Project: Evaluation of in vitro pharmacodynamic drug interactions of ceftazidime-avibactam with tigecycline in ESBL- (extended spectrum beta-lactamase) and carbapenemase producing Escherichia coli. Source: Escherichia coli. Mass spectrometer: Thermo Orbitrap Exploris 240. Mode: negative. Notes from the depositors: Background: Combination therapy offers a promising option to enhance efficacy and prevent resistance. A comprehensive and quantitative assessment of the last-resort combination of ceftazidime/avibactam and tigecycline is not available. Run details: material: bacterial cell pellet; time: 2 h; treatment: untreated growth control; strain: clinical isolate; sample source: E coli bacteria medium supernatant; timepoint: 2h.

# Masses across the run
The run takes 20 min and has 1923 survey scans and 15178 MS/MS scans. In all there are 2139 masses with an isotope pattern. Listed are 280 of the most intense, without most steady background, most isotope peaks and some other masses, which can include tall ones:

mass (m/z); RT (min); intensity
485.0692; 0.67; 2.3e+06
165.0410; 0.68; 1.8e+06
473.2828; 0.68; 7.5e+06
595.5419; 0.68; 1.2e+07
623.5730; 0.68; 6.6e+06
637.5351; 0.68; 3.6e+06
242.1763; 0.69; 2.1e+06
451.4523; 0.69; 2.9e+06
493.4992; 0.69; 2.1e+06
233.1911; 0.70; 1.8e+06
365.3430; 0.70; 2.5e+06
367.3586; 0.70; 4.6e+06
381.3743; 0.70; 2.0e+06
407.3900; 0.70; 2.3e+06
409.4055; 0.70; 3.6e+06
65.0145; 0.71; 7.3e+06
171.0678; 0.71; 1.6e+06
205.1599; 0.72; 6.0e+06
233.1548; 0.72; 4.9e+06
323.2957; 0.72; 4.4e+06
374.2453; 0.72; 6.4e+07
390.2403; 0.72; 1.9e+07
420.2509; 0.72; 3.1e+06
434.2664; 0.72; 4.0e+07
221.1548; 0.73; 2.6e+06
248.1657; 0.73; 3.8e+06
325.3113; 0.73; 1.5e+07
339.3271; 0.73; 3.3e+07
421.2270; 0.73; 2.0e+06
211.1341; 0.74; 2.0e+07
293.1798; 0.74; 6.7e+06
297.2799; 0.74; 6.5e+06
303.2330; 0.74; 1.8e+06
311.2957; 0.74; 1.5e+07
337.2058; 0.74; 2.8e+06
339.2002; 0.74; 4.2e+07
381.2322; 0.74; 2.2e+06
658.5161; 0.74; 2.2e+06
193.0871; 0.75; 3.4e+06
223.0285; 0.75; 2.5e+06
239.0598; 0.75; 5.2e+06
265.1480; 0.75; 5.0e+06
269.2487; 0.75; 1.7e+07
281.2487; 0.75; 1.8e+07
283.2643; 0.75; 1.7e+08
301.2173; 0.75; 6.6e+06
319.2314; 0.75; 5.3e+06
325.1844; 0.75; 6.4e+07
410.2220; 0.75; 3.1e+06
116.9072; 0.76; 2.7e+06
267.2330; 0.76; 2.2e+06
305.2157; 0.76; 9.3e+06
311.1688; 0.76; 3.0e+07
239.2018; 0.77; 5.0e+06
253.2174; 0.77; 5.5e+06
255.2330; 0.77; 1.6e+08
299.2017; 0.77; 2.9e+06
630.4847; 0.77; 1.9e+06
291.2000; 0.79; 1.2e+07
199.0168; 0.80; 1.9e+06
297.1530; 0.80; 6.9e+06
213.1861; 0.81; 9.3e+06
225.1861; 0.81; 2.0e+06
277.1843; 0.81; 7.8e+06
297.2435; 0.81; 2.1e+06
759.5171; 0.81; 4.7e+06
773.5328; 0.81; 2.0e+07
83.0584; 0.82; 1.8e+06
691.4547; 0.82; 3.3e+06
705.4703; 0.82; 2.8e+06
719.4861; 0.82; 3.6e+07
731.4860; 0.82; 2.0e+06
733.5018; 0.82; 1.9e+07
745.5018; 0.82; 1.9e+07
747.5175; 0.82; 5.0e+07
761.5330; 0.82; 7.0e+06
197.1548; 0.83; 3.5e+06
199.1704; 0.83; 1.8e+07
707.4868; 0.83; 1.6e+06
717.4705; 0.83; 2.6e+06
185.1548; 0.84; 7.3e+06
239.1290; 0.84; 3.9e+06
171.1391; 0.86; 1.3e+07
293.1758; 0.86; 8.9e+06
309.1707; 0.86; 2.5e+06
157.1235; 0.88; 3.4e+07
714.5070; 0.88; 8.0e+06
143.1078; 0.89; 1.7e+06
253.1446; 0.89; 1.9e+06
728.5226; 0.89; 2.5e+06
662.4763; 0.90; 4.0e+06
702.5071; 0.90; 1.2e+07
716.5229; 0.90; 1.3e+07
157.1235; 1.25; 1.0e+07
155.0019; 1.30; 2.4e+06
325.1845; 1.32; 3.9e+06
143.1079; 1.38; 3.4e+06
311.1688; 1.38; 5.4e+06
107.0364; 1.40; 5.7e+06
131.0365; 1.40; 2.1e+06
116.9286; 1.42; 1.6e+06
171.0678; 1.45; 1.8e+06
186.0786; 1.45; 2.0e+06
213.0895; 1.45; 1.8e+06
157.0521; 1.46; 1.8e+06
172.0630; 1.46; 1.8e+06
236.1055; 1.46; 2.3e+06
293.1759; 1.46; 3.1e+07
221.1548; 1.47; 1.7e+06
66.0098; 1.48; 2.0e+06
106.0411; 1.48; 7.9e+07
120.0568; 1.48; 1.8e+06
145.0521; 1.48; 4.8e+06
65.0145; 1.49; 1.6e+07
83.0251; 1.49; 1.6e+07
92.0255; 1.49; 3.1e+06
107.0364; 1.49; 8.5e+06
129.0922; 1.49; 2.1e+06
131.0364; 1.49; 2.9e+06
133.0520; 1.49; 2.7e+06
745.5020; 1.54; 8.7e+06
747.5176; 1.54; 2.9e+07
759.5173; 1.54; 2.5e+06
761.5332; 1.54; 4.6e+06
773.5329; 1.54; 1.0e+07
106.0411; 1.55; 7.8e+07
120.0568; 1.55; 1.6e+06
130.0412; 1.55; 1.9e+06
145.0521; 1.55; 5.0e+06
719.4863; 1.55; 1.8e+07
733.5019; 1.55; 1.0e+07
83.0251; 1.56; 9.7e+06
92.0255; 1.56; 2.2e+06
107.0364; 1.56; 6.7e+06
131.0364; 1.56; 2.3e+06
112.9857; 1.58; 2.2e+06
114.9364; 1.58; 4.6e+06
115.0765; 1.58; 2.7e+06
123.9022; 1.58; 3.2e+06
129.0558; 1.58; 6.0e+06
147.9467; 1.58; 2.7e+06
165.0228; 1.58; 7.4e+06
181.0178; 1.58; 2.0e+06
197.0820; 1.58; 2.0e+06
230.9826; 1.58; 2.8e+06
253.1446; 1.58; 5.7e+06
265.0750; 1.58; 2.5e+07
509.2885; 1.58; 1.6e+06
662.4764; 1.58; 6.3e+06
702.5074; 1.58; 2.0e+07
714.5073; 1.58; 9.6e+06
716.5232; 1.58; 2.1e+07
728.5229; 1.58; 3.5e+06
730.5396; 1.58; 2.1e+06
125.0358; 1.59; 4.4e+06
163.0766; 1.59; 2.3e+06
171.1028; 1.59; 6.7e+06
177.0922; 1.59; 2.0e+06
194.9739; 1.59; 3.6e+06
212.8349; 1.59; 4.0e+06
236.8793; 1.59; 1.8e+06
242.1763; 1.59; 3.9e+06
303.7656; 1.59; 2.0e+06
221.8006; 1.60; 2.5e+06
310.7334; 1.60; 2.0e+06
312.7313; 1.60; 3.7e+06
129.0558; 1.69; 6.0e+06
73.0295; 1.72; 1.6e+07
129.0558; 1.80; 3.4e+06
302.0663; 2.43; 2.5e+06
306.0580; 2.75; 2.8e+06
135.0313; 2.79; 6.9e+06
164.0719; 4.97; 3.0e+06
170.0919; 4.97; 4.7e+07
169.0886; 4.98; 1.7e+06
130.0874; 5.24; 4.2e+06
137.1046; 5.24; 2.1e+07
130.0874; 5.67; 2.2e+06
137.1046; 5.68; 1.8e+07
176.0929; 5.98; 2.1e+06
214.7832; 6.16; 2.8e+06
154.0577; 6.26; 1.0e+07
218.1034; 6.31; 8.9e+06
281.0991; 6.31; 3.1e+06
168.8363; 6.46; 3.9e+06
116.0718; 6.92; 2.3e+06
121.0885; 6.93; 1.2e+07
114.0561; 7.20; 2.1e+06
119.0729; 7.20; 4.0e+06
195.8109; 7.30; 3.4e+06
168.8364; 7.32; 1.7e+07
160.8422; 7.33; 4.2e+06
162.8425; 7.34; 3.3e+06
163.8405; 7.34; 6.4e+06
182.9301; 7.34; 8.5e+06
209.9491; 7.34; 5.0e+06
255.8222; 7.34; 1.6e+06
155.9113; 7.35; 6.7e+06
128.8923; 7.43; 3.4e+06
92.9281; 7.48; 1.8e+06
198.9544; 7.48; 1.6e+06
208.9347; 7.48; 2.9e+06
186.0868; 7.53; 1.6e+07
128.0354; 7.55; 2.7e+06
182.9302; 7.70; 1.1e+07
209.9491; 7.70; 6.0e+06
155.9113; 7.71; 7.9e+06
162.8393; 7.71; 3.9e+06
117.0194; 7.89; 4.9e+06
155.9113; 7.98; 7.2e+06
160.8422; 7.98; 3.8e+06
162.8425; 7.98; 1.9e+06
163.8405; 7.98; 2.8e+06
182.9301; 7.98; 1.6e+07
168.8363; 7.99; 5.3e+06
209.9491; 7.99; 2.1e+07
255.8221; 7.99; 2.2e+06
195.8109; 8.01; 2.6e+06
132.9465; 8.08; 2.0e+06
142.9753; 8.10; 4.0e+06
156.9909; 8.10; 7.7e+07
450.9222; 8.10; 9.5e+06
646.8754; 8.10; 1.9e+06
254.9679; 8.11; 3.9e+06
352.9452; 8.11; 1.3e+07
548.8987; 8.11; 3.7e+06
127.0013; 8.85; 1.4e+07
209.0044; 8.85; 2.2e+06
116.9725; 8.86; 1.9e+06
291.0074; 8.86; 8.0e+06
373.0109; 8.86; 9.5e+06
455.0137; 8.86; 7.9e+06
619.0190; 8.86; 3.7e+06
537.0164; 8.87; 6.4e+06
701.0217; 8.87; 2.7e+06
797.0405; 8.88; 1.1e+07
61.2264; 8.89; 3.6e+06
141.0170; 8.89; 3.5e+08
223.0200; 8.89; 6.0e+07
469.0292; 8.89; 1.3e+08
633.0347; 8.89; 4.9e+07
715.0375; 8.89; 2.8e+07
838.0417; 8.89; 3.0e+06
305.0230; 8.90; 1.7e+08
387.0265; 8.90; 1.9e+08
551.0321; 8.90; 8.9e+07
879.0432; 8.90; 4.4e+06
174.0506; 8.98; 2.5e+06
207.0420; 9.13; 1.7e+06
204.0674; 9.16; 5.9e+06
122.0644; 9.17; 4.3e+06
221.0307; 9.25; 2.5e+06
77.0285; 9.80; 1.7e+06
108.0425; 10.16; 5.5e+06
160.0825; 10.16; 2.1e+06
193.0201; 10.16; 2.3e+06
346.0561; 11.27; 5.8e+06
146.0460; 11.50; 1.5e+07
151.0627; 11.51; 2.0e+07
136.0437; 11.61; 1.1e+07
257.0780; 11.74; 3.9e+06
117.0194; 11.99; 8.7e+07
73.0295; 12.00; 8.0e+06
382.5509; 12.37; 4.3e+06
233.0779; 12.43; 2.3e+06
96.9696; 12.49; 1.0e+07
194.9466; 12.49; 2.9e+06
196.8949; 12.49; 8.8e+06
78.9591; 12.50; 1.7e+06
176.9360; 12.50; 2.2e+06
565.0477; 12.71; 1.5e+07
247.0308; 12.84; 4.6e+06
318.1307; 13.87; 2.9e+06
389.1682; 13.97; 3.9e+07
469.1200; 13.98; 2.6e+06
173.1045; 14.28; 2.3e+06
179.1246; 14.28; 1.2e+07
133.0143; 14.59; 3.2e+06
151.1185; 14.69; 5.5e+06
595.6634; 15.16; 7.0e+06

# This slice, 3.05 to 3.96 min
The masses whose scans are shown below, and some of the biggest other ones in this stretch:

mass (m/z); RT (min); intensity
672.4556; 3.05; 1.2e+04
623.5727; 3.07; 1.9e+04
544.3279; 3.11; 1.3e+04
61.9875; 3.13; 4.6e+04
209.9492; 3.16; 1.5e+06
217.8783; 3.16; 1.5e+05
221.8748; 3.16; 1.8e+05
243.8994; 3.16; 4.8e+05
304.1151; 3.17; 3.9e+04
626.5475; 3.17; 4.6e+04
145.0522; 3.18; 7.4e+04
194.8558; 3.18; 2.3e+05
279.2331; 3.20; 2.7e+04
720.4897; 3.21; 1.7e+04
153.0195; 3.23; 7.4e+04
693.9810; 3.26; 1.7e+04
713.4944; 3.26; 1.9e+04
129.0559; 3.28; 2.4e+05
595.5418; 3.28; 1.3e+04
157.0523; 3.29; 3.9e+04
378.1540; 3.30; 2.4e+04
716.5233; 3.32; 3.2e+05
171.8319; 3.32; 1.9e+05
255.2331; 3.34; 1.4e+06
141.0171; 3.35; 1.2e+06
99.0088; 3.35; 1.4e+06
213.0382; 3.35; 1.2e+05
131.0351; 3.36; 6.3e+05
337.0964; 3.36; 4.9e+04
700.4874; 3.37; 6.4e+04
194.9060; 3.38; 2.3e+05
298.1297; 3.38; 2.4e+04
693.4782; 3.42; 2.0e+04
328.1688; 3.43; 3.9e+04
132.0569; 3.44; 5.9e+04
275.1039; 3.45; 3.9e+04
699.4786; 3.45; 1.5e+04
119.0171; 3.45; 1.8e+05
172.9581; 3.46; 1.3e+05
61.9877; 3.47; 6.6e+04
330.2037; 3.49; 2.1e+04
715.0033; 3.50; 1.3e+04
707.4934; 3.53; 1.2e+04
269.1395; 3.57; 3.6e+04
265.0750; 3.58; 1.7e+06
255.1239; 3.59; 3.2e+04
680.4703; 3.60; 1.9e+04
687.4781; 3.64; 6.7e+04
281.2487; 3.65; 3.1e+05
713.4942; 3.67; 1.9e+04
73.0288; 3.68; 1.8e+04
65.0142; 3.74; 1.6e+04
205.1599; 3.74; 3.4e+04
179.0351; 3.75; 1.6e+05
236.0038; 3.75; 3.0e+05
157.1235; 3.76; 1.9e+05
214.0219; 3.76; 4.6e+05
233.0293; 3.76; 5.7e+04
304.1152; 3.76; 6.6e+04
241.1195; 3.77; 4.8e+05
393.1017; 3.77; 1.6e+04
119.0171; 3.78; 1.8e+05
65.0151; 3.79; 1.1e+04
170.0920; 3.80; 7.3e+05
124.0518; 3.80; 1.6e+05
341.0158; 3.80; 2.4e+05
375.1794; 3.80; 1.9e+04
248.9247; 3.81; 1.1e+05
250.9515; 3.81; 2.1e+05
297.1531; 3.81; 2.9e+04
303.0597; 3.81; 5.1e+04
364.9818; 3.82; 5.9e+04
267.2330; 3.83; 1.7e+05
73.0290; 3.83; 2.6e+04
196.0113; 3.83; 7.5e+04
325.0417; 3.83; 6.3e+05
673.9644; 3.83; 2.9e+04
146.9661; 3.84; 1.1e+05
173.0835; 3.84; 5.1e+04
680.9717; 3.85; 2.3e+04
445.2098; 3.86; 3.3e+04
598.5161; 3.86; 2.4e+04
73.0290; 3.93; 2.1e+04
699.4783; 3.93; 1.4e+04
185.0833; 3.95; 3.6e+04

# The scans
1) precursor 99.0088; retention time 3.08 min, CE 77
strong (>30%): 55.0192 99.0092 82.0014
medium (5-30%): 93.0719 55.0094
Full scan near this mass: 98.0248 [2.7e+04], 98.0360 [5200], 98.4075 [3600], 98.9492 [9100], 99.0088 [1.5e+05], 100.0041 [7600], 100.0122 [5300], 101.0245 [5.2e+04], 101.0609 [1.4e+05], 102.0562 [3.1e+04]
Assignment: Ion C4H3O3-, likely [M-H]- of C4H4O3; structure open.
Peaks:
  55.0192 C3H3O- (CO2 lost)
  99.0092 precursor

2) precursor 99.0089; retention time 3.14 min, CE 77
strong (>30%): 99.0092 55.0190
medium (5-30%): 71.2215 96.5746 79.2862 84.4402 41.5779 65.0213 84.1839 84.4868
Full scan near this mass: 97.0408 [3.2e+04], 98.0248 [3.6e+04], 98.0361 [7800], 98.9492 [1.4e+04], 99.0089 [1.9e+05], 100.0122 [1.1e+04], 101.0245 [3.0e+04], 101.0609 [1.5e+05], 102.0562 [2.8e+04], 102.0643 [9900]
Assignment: Ion C4H3O3-, likely [M-H]- of C4H4O3; structure open.

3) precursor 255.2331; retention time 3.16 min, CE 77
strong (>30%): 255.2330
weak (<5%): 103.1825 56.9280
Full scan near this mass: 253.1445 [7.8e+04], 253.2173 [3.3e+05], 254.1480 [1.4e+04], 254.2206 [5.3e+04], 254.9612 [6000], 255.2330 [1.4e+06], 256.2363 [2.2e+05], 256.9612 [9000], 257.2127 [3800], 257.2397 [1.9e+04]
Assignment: Ion formula C16H31O2-; adduct and structure open. A better scan would help confirm this.

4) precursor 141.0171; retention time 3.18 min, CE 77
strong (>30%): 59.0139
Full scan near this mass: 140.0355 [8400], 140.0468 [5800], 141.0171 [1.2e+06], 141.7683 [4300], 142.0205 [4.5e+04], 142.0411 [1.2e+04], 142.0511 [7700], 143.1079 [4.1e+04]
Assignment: Tentative composition C4H6NaO4-. This ion alone may not settle the call.
Peaks:
  59.0139 C2H3O2- (C2H3NaO2 lost)

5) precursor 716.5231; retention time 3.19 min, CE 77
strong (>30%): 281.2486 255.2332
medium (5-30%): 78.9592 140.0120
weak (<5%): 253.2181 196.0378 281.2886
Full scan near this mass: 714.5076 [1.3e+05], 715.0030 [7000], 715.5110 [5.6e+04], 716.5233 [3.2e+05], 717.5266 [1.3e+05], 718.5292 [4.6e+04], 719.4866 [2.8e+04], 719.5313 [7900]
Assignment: Fragments are those of a phosphatidylethanolamine. Mass fits PE 16:0_18:1, C39H76NO8P, as [M-H]-. Chain lengths come from the fragments; sn-positions and double-bond positions are open.
Peaks:
  78.9592 O3P-
  140.0120 C2H7NO4P-
  253.2181 C16H29O2-
  255.2332 C16H31O2-
  281.2486 C18H33O2-

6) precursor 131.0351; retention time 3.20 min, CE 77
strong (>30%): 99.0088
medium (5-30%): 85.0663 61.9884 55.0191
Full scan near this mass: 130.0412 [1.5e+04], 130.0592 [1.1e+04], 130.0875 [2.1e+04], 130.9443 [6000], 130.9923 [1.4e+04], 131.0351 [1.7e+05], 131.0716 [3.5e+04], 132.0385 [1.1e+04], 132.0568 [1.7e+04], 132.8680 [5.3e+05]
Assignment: Ion formula C5H7O4-; adduct and structure open.
Peaks:
  55.0191 C3H3O- (C2H4O3 lost)
  99.0088 C4H3O3- (CH4O lost)

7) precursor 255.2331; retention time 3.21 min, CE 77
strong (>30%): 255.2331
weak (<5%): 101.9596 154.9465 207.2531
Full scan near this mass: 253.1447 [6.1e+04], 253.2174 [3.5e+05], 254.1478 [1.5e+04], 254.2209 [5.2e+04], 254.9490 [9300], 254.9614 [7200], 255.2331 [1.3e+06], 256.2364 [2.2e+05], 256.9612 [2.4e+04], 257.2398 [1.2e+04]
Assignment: Ion formula C16H31O2-; adduct and structure open. Possibly formed in the source.

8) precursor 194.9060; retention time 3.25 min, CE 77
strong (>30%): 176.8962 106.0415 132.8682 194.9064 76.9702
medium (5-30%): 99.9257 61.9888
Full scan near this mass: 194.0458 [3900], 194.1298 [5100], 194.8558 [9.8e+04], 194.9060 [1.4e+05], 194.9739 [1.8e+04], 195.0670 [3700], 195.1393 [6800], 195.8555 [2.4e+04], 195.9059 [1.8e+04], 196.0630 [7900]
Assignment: Likely inorganic or metal-containing ion.

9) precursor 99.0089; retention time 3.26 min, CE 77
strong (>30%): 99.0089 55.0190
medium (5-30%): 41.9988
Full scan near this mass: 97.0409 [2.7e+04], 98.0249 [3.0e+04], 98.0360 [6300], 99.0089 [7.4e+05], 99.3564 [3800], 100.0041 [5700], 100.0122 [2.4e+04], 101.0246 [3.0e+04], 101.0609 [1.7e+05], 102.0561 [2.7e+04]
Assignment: Ion C4H3O3-, likely [M-H]- of C4H4O3; structure open.
Ranked candidates for C4H4O3 [M-H]-:
  Succinic anhydride, O=C1CCC(=O)O1 (33%)
  4-oxobut-3-enoic acid, O=C=CCC(=O)O (5%)
  3-methyloxirene-2-carboxylic acid, CC1=C(C(=O)O)O1 (4%)
  2H-oxete-3-carboxylic acid, O=C(O)C1=COC1 (4%)
  something else (54%)
Peaks:
  55.0190 C3H3O- (CO2 lost)
  99.0089 precursor

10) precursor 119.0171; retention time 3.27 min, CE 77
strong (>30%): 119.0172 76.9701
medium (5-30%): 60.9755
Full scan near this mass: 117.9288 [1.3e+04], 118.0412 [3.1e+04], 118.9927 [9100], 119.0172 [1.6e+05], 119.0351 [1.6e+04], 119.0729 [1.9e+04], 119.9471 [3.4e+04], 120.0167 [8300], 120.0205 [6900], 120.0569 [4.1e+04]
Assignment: Tentative composition C4H7O2S-. Class: Sulfonyls.
Peaks:
  60.9755 CHOS- (C3H6O lost)
  76.9701 CHO2S- (C3H6 lost)
  119.0172 precursor

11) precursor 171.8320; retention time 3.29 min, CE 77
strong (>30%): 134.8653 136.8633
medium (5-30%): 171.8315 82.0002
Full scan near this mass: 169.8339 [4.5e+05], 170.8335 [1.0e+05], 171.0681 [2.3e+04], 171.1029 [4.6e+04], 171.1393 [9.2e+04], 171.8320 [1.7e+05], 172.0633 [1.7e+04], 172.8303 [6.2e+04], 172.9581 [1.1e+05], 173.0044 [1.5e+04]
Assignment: Likely inorganic or metal-containing ion. A better scan would help confirm this.

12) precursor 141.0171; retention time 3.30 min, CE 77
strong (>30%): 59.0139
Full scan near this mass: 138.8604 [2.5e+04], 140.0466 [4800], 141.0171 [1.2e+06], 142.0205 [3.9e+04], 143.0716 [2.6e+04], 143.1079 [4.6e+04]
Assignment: Tentative composition C4H6NaO4-. This ion alone may not settle the call.
Peaks:
  59.0139 C2H3O2- (C2H3NaO2 lost)

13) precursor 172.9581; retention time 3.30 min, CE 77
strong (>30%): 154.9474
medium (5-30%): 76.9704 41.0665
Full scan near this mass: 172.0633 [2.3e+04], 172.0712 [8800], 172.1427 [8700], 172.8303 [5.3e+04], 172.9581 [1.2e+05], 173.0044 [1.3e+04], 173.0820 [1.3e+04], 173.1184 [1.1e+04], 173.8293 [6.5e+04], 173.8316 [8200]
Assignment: Likely inorganic or metal-containing ion. A better scan would help confirm this.

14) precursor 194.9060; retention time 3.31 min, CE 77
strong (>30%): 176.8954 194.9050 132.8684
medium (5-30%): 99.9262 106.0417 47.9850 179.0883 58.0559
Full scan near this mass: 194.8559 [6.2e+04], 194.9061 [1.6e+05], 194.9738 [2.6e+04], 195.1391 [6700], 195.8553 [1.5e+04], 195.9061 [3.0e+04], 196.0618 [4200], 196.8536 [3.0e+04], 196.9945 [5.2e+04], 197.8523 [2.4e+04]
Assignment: Likely inorganic or metal-containing ion. A better scan would help confirm this.

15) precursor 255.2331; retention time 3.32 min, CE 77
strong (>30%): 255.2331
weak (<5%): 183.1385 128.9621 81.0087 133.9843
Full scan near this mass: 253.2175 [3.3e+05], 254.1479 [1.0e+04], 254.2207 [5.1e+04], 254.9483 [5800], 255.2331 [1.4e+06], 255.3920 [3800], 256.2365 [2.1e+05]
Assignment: Ion formula C16H31O2-; adduct and structure open. Possibly formed in the source.

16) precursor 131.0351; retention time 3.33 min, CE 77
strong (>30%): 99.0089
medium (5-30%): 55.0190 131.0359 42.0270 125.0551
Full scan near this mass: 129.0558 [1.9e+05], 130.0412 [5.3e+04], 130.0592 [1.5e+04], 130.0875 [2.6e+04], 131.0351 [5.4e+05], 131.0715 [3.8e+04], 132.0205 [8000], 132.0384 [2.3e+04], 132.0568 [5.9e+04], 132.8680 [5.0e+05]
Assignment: Ion formula C5H7O4-; adduct and structure open.
Peaks:
  55.0190 C3H3O- (C2H4O3 lost)
  99.0089 C4H3O3- (CH4O lost)
  131.0359 precursor

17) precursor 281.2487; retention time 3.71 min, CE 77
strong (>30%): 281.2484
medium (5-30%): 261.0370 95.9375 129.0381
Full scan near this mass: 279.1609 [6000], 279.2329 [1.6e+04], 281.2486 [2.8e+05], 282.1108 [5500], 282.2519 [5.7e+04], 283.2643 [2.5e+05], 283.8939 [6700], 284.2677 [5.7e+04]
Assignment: Ion formula C18H33O2-; adduct and structure open.

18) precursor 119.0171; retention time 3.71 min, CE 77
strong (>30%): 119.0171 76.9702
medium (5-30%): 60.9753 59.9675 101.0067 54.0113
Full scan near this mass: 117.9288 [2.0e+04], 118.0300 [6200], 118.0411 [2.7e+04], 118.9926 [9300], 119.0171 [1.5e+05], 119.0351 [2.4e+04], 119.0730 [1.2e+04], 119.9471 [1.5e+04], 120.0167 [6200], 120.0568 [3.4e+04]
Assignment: Tentative composition C4H7O2S-. Class: Sulfonyls.
Peaks:
  60.9753 CHOS- (C3H6O lost)
  76.9702 CHO2S- (C3H6 lost)
  101.0067 C4H5OS- (H2O lost)
  119.0171 precursor

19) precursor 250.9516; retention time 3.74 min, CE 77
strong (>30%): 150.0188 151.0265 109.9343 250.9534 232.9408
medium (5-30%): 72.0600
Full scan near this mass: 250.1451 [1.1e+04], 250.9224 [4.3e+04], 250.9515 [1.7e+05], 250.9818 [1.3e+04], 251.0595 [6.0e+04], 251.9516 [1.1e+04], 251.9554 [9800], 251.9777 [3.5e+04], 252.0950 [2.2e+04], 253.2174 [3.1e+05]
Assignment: Likely inorganic or metal-containing ion. A better scan would help confirm this.

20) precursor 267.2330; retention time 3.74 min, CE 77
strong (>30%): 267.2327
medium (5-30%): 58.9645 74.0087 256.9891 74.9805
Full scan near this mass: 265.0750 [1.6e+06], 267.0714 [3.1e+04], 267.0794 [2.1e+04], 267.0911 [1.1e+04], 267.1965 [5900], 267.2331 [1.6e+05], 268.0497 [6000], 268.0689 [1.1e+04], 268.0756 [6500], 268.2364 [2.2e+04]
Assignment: Tentative composition C17H31O2-.

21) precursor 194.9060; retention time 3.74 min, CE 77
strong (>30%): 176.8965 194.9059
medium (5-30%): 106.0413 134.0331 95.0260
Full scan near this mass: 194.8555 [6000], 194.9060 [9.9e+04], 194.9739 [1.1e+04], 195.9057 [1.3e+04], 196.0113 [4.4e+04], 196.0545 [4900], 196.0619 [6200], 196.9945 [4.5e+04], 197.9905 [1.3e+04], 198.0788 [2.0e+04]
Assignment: Likely inorganic or metal-containing ion. A better scan would help confirm this.

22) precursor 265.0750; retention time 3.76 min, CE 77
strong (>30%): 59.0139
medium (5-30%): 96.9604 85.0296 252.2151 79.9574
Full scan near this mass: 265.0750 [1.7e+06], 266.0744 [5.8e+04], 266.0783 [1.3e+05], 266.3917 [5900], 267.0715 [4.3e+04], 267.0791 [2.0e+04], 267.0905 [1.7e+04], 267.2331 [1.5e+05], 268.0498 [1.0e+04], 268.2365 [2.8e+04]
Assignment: Ion formula C10H17O6S-; adduct and structure open. A better scan would help confirm this.
Peaks:
  59.0139 C2H3O2-
  85.0296 C4H5O2-
  96.9604 HO4S-

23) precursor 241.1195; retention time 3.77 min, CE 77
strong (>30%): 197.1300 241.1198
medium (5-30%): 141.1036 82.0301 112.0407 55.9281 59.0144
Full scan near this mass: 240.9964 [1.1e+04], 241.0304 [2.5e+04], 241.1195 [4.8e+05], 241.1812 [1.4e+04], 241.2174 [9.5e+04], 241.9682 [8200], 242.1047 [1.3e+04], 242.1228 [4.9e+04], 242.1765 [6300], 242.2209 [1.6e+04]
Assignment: Ion C11H17N2O4-, likely [M-H]- of C11H18N2O4; structure open. Class: Carboxylic acids and derivatives.
Ranked candidates for C11H18N2O4 [M-H]-:
  Pyroglutamylleucine, CC(C)CC(NC(=O)C1CCC(=O)N1)C(=O)O (41%)
  PyroglutamylIsoleucine, CCC(C)C(NC(=O)C1CCC(=O)N1)C(=O)O (28%)
  2-[(5-oxopyrrolidine-2-carbonyl)amino]hexanoic acid, CCCCC(NC(=O)C1CCC(=O)N1)C(=O)O (5%)
  something else (26%)
Peaks:
  59.0144 C2H3O2-
  82.0301 C4H4NO-
  112.0407 C5H6NO2-
  141.1036 C7H13N2O-
  197.1300 C10H17N2O2- (CO2 lost)
  241.1198 precursor

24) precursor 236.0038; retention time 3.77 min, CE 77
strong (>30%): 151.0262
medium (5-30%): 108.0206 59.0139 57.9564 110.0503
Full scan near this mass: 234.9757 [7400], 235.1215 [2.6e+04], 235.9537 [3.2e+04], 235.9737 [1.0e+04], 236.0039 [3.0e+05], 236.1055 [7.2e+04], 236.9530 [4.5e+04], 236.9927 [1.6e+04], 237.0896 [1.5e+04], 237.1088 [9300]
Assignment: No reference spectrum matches. No confident formula.

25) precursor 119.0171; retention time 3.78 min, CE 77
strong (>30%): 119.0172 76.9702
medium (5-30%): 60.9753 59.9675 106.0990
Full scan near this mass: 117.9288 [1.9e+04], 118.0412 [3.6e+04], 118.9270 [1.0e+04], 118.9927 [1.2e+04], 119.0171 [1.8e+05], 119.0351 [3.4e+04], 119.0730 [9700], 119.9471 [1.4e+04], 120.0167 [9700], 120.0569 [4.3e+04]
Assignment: Tentative composition C4H7O2S-.
Peaks:
  60.9753 CHOS- (C3H6O lost)
  76.9702 CHO2S- (C3H6 lost)
  119.0172 precursor

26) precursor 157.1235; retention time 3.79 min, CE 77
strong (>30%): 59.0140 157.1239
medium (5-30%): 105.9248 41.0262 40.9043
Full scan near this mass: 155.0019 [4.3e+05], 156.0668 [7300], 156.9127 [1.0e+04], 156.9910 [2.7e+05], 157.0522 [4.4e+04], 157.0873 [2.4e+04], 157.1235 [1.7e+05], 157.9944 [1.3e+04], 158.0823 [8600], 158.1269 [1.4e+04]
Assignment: Ion C9H17O2-, likely [M-H]- of C9H18O2; structure open. The spectrum may be mixed.
Ranked candidates for C9H18O2 [M-H]-:
  Heptyl acetate, CCCCCCCOC(C)=O (28%)
  something else (72%)
Peaks:
  59.0140 C2H3O2- (C7H14 lost)
  157.1239 precursor

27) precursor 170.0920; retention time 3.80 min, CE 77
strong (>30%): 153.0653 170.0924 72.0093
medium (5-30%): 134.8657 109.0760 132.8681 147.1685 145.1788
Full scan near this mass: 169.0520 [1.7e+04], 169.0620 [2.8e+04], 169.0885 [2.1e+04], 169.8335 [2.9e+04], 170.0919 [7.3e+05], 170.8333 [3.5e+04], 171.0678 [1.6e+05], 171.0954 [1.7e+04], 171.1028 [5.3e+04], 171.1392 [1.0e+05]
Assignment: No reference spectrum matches. No confident formula. Precursor loses NH3 to 153.0653.

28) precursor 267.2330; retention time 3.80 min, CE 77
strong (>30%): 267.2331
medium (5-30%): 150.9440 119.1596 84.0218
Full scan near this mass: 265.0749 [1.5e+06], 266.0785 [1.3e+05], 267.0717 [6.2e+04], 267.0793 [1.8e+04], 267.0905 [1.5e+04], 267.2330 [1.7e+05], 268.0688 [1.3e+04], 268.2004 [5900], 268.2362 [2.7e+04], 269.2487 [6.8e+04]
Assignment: Tentative composition C17H31O2-.

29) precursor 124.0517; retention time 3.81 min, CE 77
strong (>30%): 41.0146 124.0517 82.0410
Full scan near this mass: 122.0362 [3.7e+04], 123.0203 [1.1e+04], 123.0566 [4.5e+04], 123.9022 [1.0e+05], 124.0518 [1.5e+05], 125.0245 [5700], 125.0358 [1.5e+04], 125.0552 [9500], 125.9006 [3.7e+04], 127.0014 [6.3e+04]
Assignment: Ion C5H6N3O-, likely [M-H]- of C5H7N3O; structure open.
Peaks:
  82.0410 C3H4N3- (C2H2O lost)
  124.0517 precursor

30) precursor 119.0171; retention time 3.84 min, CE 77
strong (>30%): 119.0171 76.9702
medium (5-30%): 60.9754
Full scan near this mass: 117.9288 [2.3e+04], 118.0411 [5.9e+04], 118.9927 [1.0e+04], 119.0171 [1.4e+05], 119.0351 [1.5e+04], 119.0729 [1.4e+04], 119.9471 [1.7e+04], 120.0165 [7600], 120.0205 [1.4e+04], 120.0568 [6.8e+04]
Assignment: Tentative composition C4H7O2S-. Class: Sulfonyls.
Peaks:
  60.9754 CHOS- (C3H6O lost)
  76.9702 CHO2S- (C3H6 lost)
  119.0171 precursor

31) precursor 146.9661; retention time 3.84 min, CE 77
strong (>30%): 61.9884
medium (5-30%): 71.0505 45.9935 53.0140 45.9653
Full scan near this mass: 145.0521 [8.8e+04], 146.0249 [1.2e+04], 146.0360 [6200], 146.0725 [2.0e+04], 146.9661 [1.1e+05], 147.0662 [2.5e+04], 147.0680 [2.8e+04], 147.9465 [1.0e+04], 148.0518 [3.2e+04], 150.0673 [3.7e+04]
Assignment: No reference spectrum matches. No confident formula.

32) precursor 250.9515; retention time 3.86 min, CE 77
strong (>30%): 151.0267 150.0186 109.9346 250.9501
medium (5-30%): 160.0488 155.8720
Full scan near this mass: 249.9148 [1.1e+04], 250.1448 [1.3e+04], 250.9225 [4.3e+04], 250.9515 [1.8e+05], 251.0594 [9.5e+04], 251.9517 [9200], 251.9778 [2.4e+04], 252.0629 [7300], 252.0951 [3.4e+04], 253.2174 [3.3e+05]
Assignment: Likely inorganic or metal-containing ion. A better scan would help confirm this.

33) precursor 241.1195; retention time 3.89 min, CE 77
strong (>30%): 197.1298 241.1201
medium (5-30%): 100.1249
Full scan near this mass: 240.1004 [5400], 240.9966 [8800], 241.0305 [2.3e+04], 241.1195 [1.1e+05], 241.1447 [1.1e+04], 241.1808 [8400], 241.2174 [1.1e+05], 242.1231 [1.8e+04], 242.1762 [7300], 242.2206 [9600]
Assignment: Ion C11H17N2O4-, likely [M-H]- of C11H18N2O4; structure open. A better scan would help confirm this. The spectrum may be mixed.
Ranked candidates for C11H18N2O4 [M-H]-:
  Pyroglutamylleucine, CC(C)CC(NC(=O)C1CCC(=O)N1)C(=O)O (42%)
  PyroglutamylIsoleucine, CCC(C)C(NC(=O)C1CCC(=O)N1)C(=O)O (13%)
  2-[(5-oxopyrrolidine-2-carbonyl)amino]hexanoic acid, CCCCC(NC(=O)C1CCC(=O)N1)C(=O)O (4%)
  something else (41%)
Peaks:
  197.1298 C10H17N2O2- (CO2 lost)
  241.1201 precursor

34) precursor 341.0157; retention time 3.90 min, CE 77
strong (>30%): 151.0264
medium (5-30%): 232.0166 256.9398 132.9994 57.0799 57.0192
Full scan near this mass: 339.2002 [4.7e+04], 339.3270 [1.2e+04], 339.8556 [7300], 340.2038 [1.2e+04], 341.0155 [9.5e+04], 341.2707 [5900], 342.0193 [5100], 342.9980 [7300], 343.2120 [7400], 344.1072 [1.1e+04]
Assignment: Tentative composition C17H10ClN2O2S-. Much of the strong signal is not assigned to this ion.

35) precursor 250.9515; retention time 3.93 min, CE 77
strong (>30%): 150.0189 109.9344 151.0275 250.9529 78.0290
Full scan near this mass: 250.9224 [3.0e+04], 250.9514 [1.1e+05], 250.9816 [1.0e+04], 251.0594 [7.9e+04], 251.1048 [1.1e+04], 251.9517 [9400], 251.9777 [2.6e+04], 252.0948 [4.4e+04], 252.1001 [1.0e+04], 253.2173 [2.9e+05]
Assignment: Likely inorganic or metal-containing ion. A better scan would help confirm this. The spectrum may be mixed.

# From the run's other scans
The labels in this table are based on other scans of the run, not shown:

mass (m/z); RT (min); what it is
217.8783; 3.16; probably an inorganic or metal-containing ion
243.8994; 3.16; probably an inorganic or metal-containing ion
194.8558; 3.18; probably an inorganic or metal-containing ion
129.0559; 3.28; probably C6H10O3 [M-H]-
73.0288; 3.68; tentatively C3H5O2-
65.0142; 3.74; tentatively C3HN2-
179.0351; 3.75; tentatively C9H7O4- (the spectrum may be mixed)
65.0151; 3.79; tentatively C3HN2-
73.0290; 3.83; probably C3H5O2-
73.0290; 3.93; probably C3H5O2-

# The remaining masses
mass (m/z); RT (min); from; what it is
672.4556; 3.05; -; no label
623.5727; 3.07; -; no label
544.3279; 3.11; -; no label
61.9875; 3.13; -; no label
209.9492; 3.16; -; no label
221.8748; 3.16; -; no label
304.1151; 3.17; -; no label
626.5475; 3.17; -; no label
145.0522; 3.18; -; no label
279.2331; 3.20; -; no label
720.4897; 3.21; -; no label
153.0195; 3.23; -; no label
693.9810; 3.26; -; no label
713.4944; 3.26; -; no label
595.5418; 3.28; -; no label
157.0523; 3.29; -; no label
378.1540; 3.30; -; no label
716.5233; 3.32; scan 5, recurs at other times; PE 16:0_18:1, C39H76NO8P [M-H]- (perhaps background, or a peak's tail)
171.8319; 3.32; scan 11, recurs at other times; probably an inorganic or metal-containing ion (perhaps background, or a peak's tail)
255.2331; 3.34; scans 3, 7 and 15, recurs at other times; probably C16H31O2- (perhaps background, or a peak's tail)
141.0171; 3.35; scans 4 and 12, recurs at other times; tentatively C4H6NaO4- (perhaps background, or a peak's tail)
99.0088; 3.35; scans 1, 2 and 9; probably C4H4O3 [M-H]-
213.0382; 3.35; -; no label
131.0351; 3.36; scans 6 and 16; C5H7O4-
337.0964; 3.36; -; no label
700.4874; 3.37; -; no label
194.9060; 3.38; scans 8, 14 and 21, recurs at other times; probably an inorganic or metal-containing ion (perhaps background, or a peak's tail)
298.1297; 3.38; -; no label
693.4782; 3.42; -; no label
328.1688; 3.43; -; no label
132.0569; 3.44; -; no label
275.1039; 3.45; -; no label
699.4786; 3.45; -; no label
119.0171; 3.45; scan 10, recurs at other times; tentatively C4H7O2S- (perhaps background, or a peak's tail)
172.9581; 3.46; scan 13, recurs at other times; probably an inorganic or metal-containing ion (perhaps background, or a peak's tail)
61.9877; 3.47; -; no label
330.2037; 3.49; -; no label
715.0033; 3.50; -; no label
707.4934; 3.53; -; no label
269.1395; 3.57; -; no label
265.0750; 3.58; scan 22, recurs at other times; probably C10H17O6S- (perhaps background, or a peak's tail)
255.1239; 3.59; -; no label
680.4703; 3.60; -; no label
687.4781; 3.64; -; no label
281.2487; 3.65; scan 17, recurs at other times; probably C18H33O2- (perhaps background, or a peak's tail)
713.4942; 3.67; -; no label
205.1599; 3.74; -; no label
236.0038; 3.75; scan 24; no label
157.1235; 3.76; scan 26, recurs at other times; probably C9H18O2 [M-H]- (the spectrum may be mixed) (perhaps background, or a peak's tail)
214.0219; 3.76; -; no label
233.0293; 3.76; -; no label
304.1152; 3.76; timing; probably [M+NO3]- of the molecule that gives 241.1195 (C11H18N2O4)
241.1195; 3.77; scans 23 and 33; probably C11H18N2O4 [M-H]-
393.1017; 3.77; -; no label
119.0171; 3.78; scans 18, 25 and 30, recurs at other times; tentatively C4H7O2S- (perhaps background, or a peak's tail)
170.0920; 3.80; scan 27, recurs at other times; no label (perhaps background, or a peak's tail)
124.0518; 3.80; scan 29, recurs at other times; probably C5H7N3O [M-H]- (perhaps background, or a peak's tail)
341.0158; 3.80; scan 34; tentatively C17H10ClN2O2S- (the spectrum may be mixed)
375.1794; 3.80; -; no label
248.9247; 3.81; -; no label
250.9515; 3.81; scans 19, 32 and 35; probably an inorganic or metal-containing ion
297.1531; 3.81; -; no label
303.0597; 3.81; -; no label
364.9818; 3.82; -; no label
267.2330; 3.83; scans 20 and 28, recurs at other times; tentatively C17H31O2- (perhaps background, or a peak's tail)
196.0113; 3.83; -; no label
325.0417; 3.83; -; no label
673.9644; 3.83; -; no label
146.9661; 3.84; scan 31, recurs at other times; no label (perhaps background, or a peak's tail)
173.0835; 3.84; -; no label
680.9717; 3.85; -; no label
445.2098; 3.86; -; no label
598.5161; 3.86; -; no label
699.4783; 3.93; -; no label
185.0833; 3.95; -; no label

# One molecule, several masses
- At 3.77 min, 2 masses probably come from one molecule, C11H18N2O4: 241.1195 [M-H]- and 304.1152 [M+NO3]-.